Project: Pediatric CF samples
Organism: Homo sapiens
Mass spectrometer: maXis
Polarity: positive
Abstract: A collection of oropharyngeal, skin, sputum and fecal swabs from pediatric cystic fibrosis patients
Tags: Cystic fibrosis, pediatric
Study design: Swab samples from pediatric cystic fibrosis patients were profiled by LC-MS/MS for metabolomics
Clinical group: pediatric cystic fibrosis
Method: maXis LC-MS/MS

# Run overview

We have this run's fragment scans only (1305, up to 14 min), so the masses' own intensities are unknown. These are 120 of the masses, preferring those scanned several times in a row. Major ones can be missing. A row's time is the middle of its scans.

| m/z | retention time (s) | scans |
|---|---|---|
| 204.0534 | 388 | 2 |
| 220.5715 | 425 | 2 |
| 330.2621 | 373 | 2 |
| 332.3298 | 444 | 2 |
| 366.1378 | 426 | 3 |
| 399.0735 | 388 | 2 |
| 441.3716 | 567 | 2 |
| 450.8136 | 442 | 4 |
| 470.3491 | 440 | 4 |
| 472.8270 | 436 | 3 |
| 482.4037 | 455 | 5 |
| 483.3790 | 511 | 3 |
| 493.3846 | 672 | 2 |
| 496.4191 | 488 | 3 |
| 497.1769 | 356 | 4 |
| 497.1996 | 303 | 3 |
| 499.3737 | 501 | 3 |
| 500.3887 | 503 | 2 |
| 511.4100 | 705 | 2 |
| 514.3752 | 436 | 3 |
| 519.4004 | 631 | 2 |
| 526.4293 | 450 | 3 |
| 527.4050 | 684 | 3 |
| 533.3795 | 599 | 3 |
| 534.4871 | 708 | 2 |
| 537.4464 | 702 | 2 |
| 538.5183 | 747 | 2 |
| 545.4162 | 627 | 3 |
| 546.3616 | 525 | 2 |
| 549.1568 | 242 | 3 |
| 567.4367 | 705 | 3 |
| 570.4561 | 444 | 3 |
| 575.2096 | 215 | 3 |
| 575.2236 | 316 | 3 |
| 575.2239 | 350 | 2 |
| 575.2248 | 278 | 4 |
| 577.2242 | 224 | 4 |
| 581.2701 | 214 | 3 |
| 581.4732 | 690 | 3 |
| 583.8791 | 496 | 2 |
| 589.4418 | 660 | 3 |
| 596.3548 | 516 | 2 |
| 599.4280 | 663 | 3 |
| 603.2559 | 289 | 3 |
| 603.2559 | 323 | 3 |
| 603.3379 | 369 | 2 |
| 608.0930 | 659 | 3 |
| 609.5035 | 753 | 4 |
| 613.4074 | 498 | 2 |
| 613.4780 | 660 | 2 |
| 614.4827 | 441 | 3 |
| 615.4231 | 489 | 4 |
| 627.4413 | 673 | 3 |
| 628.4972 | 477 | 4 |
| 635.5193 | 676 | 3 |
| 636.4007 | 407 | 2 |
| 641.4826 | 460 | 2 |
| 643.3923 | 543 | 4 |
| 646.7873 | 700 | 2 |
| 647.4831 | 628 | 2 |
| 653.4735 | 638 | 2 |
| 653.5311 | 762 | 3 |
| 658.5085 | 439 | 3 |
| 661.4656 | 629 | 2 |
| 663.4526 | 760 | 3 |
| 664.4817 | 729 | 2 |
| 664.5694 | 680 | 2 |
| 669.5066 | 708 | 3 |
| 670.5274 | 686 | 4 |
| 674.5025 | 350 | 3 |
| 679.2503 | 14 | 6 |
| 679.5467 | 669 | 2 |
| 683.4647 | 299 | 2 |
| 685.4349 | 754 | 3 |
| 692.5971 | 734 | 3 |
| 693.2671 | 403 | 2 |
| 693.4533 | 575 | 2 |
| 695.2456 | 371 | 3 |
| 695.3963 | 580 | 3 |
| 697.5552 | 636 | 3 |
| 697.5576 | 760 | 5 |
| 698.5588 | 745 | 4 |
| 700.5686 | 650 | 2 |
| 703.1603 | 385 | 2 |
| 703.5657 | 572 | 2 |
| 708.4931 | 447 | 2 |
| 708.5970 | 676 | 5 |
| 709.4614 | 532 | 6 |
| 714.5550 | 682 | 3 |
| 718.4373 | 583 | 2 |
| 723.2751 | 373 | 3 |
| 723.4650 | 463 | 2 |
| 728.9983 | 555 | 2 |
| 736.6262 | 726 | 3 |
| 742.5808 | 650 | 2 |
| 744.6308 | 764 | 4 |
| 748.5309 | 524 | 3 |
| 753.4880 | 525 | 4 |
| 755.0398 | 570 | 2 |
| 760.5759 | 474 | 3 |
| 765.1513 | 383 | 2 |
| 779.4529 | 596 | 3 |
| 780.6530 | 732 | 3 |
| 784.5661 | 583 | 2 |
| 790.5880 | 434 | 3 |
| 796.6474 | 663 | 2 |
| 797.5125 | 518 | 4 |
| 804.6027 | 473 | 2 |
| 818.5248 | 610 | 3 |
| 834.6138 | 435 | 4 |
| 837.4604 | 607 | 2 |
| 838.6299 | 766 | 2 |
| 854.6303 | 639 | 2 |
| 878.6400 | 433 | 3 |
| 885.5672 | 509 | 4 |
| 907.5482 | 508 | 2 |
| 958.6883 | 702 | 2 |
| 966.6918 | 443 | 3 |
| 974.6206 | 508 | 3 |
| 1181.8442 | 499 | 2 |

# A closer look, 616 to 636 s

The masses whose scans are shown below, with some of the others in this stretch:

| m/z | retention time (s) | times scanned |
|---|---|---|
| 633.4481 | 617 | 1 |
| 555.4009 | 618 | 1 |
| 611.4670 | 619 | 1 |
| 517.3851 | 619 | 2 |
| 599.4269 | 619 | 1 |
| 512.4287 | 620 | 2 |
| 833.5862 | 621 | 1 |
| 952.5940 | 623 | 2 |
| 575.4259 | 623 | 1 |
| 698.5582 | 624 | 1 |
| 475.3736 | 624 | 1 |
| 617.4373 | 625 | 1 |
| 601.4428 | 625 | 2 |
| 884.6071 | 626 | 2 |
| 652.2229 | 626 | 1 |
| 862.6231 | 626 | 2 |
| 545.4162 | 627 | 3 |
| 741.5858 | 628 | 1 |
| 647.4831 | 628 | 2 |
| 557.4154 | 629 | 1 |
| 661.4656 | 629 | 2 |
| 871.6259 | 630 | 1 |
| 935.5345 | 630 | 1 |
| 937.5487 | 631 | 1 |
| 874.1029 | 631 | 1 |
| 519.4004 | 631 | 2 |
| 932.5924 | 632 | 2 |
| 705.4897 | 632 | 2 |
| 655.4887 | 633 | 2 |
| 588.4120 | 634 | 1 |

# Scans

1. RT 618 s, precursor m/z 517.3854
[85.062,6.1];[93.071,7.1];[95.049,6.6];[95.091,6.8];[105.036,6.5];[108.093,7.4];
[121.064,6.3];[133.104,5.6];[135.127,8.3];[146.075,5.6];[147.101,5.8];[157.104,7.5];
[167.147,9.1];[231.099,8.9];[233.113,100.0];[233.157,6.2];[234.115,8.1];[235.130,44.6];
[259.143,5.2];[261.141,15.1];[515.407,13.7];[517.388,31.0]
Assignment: Tentative composition C30H54NaO5+. This ion alone may not settle the call. (p = 0.67).
Peaks: 95.049 = C6H7O+; 121.064 = C8H9O+; 147.101 = C7H15O3+; 231.099 = C12H16NaO3+; 233.113 = C12H18NaO3+; 235.130 = C12H20NaO3+; 517.388 = C30H54NaO5+ precursor

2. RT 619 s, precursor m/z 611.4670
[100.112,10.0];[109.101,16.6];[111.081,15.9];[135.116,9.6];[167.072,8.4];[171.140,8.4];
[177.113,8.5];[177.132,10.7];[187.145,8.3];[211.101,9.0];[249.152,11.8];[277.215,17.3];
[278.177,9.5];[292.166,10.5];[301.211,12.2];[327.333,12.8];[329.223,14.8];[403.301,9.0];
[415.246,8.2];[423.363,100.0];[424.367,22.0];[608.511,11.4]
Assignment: Tentative composition C39H63O5+. A better scan would help confirm this.

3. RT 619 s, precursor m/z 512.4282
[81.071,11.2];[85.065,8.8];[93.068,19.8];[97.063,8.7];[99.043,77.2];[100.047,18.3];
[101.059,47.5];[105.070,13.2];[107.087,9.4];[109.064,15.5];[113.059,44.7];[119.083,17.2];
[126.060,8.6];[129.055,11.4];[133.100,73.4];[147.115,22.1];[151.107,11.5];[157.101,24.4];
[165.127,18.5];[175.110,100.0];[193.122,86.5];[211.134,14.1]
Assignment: Tentative composition C30H58NO5+. This ion alone may not settle the call. (p = 0.69).
Peaks: 85.065 = C5H9O+; 99.043 = C5H7O2+; 101.059 = C5H9O2+; 105.070 = C8H9+; 109.064 = C7H9O+; 113.059 = C6H9O2+; 129.055 = C6H9O3+; 133.100 = C10H13+; 147.115 = C11H15+; 157.101 = C12H13+; 165.127 = C11H17O+; 193.122 = C12H17O2+

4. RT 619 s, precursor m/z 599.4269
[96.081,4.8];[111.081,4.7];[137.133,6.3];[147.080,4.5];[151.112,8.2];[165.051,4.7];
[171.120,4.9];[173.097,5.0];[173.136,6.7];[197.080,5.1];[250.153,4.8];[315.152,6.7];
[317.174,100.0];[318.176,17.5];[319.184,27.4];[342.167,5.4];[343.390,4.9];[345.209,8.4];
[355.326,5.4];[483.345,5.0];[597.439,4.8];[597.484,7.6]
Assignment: Tentative composition C35H60NaO6+. (p = 0.81).
Peaks: 137.133 = C10H17+; 147.080 = C10H11O+; 151.112 = C10H15O+; 165.051 = C7H10NaO3+; 197.080 = C10H13O4+; 317.174 = C19H25O4+; 483.345 = C29H48NaO4+

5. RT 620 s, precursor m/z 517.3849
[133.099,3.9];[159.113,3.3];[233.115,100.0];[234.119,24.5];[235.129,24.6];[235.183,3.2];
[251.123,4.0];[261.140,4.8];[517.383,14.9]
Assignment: Tentative composition C30H54NaO5+. This ion alone may not settle the call. (p = 0.76).
Peaks: 233.115 = C12H18NaO3+; 235.129 = C12H20NaO3+; 517.383 = C30H54NaO5+ precursor

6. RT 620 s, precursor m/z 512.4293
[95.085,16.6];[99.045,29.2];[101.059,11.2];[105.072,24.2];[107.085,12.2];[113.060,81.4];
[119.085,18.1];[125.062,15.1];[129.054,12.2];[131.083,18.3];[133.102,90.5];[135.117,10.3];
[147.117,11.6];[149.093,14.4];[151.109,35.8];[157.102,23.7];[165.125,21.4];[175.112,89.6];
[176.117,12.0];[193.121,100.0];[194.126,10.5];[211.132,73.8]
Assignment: Tentative composition C30H58NO5+. (p = 0.61).
Peaks: 95.085 = C7H11+; 101.059 = C5H9O2+; 107.085 = C8H11+; 113.060 = C6H9O2+; 119.085 = C9H11+; 129.054 = C6H9O3+; 133.102 = C10H13+; 135.117 = C10H15+; 147.117 = C11H15+; 157.102 = C12H13+; 175.112 = C12H15O+; 193.121 = C12H17O2+; 211.132 = C12H19O3+

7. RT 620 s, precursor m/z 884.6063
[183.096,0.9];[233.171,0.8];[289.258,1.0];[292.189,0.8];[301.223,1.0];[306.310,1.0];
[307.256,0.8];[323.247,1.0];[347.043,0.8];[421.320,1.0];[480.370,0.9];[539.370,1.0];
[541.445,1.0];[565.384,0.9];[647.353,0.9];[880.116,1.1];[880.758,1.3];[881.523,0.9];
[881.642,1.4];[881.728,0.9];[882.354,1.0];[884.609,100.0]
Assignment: Composition C46H87NNaO13+; not identified further. This ion alone may not settle the call.

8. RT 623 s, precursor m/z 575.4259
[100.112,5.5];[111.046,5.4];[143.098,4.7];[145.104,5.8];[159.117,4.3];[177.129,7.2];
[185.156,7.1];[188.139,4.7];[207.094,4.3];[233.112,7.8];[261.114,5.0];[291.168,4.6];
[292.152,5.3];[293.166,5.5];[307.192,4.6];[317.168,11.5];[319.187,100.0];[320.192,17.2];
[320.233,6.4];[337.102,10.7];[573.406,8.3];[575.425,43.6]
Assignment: Tentative composition C35H59O6+. A better scan would help confirm this.

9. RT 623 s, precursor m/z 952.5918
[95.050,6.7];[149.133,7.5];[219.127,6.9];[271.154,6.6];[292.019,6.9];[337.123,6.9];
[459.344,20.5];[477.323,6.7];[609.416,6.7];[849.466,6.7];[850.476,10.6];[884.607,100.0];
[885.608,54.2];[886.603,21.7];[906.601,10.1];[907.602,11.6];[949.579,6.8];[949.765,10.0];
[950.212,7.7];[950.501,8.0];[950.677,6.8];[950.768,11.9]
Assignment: By mass alone: 149.133 C11H17+, 95.050 C6H7O+. No formula scored well. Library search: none.

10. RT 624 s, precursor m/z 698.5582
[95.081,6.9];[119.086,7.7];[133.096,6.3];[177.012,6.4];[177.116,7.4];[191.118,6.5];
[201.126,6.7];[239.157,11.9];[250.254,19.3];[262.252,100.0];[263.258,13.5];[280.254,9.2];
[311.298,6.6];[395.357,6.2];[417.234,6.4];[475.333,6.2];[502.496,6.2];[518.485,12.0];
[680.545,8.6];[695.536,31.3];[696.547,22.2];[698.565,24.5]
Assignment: A weak lead: HexCer 34:2;O2, C40H75NO8, [M+H]+. A better scan would help confirm this. (p = 0.63).
Peaks: 201.126 = C14H17O+; 262.252 = C18H32N+; 502.496 = C34H64NO+; 518.485 = C38H62+•; 680.545 = C40H74NO7+ (H2O lost)

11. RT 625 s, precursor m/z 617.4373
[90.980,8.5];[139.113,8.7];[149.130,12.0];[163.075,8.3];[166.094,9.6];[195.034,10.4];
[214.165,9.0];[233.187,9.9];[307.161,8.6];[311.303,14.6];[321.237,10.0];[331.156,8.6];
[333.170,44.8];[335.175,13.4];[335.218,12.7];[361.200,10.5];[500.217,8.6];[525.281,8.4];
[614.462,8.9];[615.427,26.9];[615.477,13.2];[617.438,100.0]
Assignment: No formula scored well. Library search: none.

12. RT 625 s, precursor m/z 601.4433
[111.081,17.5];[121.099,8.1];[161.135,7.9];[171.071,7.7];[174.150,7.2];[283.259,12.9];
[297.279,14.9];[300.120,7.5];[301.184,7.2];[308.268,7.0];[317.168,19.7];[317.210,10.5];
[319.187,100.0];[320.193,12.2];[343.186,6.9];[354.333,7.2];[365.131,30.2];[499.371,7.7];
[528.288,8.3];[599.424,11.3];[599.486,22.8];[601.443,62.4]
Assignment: Tentative composition C37H61O6+. A better scan would help confirm this. Much of the strong signal is not assigned to this ion.

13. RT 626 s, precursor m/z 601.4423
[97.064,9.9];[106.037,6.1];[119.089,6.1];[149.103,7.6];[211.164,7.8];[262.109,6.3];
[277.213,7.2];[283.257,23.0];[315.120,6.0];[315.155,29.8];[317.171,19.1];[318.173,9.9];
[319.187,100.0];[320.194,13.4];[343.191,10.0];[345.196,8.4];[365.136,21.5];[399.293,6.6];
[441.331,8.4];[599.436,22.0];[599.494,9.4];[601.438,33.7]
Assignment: Tentative composition C37H61O6+. A better scan would help confirm this. Much of the strong signal is not assigned to this ion.

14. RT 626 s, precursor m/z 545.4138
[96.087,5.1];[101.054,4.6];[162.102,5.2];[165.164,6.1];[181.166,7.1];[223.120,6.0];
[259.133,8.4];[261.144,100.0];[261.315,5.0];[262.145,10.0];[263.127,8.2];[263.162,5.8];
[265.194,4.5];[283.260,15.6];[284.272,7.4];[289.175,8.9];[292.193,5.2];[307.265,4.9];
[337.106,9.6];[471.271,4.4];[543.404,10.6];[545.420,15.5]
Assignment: Ion C32H58NaO5+, likely [M+Na]+ of C32H58O5; structure open. A better scan would help confirm this. (p = 0.74).
Peaks: 165.164 = C12H21+; 261.144 = C14H22NaO3+; 265.194 = C20H25+; 289.175 = C16H26NaO3+; 545.420 = C32H58NaO5+ precursor

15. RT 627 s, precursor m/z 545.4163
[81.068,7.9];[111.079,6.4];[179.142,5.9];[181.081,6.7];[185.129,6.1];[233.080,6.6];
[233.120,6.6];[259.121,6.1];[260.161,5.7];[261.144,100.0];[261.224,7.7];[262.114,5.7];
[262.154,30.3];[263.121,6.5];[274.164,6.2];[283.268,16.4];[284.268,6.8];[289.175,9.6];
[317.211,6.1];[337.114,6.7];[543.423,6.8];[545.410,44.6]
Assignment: Tentative composition C32H58NaO5+. A better scan would help confirm this. (p = 0.78).
Peaks: 179.142 = C12H19O+; 261.144 = C14H22NaO3+; 545.410 = C32H58NaO5+ precursor

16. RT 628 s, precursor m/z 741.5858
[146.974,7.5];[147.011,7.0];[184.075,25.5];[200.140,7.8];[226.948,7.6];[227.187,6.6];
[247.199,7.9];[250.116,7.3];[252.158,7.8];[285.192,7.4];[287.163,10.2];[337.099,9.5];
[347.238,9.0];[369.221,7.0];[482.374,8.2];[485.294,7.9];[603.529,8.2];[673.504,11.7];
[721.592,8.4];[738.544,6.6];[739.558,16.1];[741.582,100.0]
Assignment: Tentative composition C40H83N2NaO6P+. This ion alone may not settle the call.

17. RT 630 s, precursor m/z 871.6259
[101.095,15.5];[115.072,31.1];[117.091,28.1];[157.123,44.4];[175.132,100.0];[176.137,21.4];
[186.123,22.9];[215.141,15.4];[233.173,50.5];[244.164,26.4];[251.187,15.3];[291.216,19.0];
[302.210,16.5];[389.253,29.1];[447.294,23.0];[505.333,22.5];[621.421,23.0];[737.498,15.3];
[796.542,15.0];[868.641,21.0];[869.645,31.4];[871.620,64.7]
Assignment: By mass alone: 117.091 C6H13O2+. No formula scored well. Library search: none.

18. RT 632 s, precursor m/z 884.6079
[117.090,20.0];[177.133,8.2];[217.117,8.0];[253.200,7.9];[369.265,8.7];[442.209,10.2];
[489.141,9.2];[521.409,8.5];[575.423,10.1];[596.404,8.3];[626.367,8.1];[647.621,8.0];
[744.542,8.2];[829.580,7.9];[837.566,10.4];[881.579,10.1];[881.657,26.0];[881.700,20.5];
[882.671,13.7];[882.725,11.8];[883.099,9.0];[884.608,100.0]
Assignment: Composition C46H87NNaO13+; not identified further. This ion alone may not settle the call.

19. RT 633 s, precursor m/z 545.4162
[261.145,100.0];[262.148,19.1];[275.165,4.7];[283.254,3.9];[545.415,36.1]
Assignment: Tentative composition C32H58NaO5+. (p = 0.80).
Peaks: 261.145 = C14H22NaO3+; 545.415 = C32H58NaO5+ precursor

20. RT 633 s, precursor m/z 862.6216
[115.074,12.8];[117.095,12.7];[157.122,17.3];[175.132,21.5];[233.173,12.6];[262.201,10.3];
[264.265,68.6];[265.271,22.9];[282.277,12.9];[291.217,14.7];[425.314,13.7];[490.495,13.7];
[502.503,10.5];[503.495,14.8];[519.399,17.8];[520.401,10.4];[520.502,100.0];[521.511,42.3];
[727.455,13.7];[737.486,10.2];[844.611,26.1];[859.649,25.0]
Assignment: Composition C46H88NO13+; not identified further.

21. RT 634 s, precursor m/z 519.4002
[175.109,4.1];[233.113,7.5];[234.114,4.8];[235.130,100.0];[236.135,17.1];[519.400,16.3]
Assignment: Tentative composition C32H55O5+. Possibly formed in the source. Much of the strong signal is not assigned to this ion.

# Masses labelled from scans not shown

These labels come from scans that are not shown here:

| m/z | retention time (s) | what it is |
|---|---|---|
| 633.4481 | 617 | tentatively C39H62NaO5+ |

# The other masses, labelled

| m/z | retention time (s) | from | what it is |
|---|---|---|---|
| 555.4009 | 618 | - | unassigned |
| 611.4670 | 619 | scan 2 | tentatively C39H63O5+ |
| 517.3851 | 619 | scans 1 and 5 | tentatively C30H54NaO5+ |
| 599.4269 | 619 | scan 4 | tentatively C35H60NaO6+ |
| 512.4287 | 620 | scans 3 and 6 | tentatively C30H58NO5+ |
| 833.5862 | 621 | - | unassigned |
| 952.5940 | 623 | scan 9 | unassigned |
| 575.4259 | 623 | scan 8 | tentatively C35H59O6+ |
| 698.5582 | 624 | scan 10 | tentatively HexCer 34:2;O2, C40H75NO8 [M+H]+ |
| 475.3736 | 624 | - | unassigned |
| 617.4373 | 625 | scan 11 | unassigned |
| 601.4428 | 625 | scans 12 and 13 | tentatively C37H61O6+ (the spectrum may be mixed) |
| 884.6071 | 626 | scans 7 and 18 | probably C46H87NNaO13+ |
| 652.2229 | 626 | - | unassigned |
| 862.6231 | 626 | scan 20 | probably C46H88NO13+ |
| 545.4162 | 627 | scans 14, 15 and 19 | probably C32H58O5 [M+Na]+ |
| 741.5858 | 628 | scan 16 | tentatively C40H83N2NaO6P+ |
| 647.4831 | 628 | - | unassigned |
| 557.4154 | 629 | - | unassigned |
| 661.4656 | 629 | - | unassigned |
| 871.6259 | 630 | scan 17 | unassigned |
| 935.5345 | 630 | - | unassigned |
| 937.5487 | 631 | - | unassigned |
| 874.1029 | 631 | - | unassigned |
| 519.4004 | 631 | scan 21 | tentatively C32H55O5+ (the spectrum may be mixed) |
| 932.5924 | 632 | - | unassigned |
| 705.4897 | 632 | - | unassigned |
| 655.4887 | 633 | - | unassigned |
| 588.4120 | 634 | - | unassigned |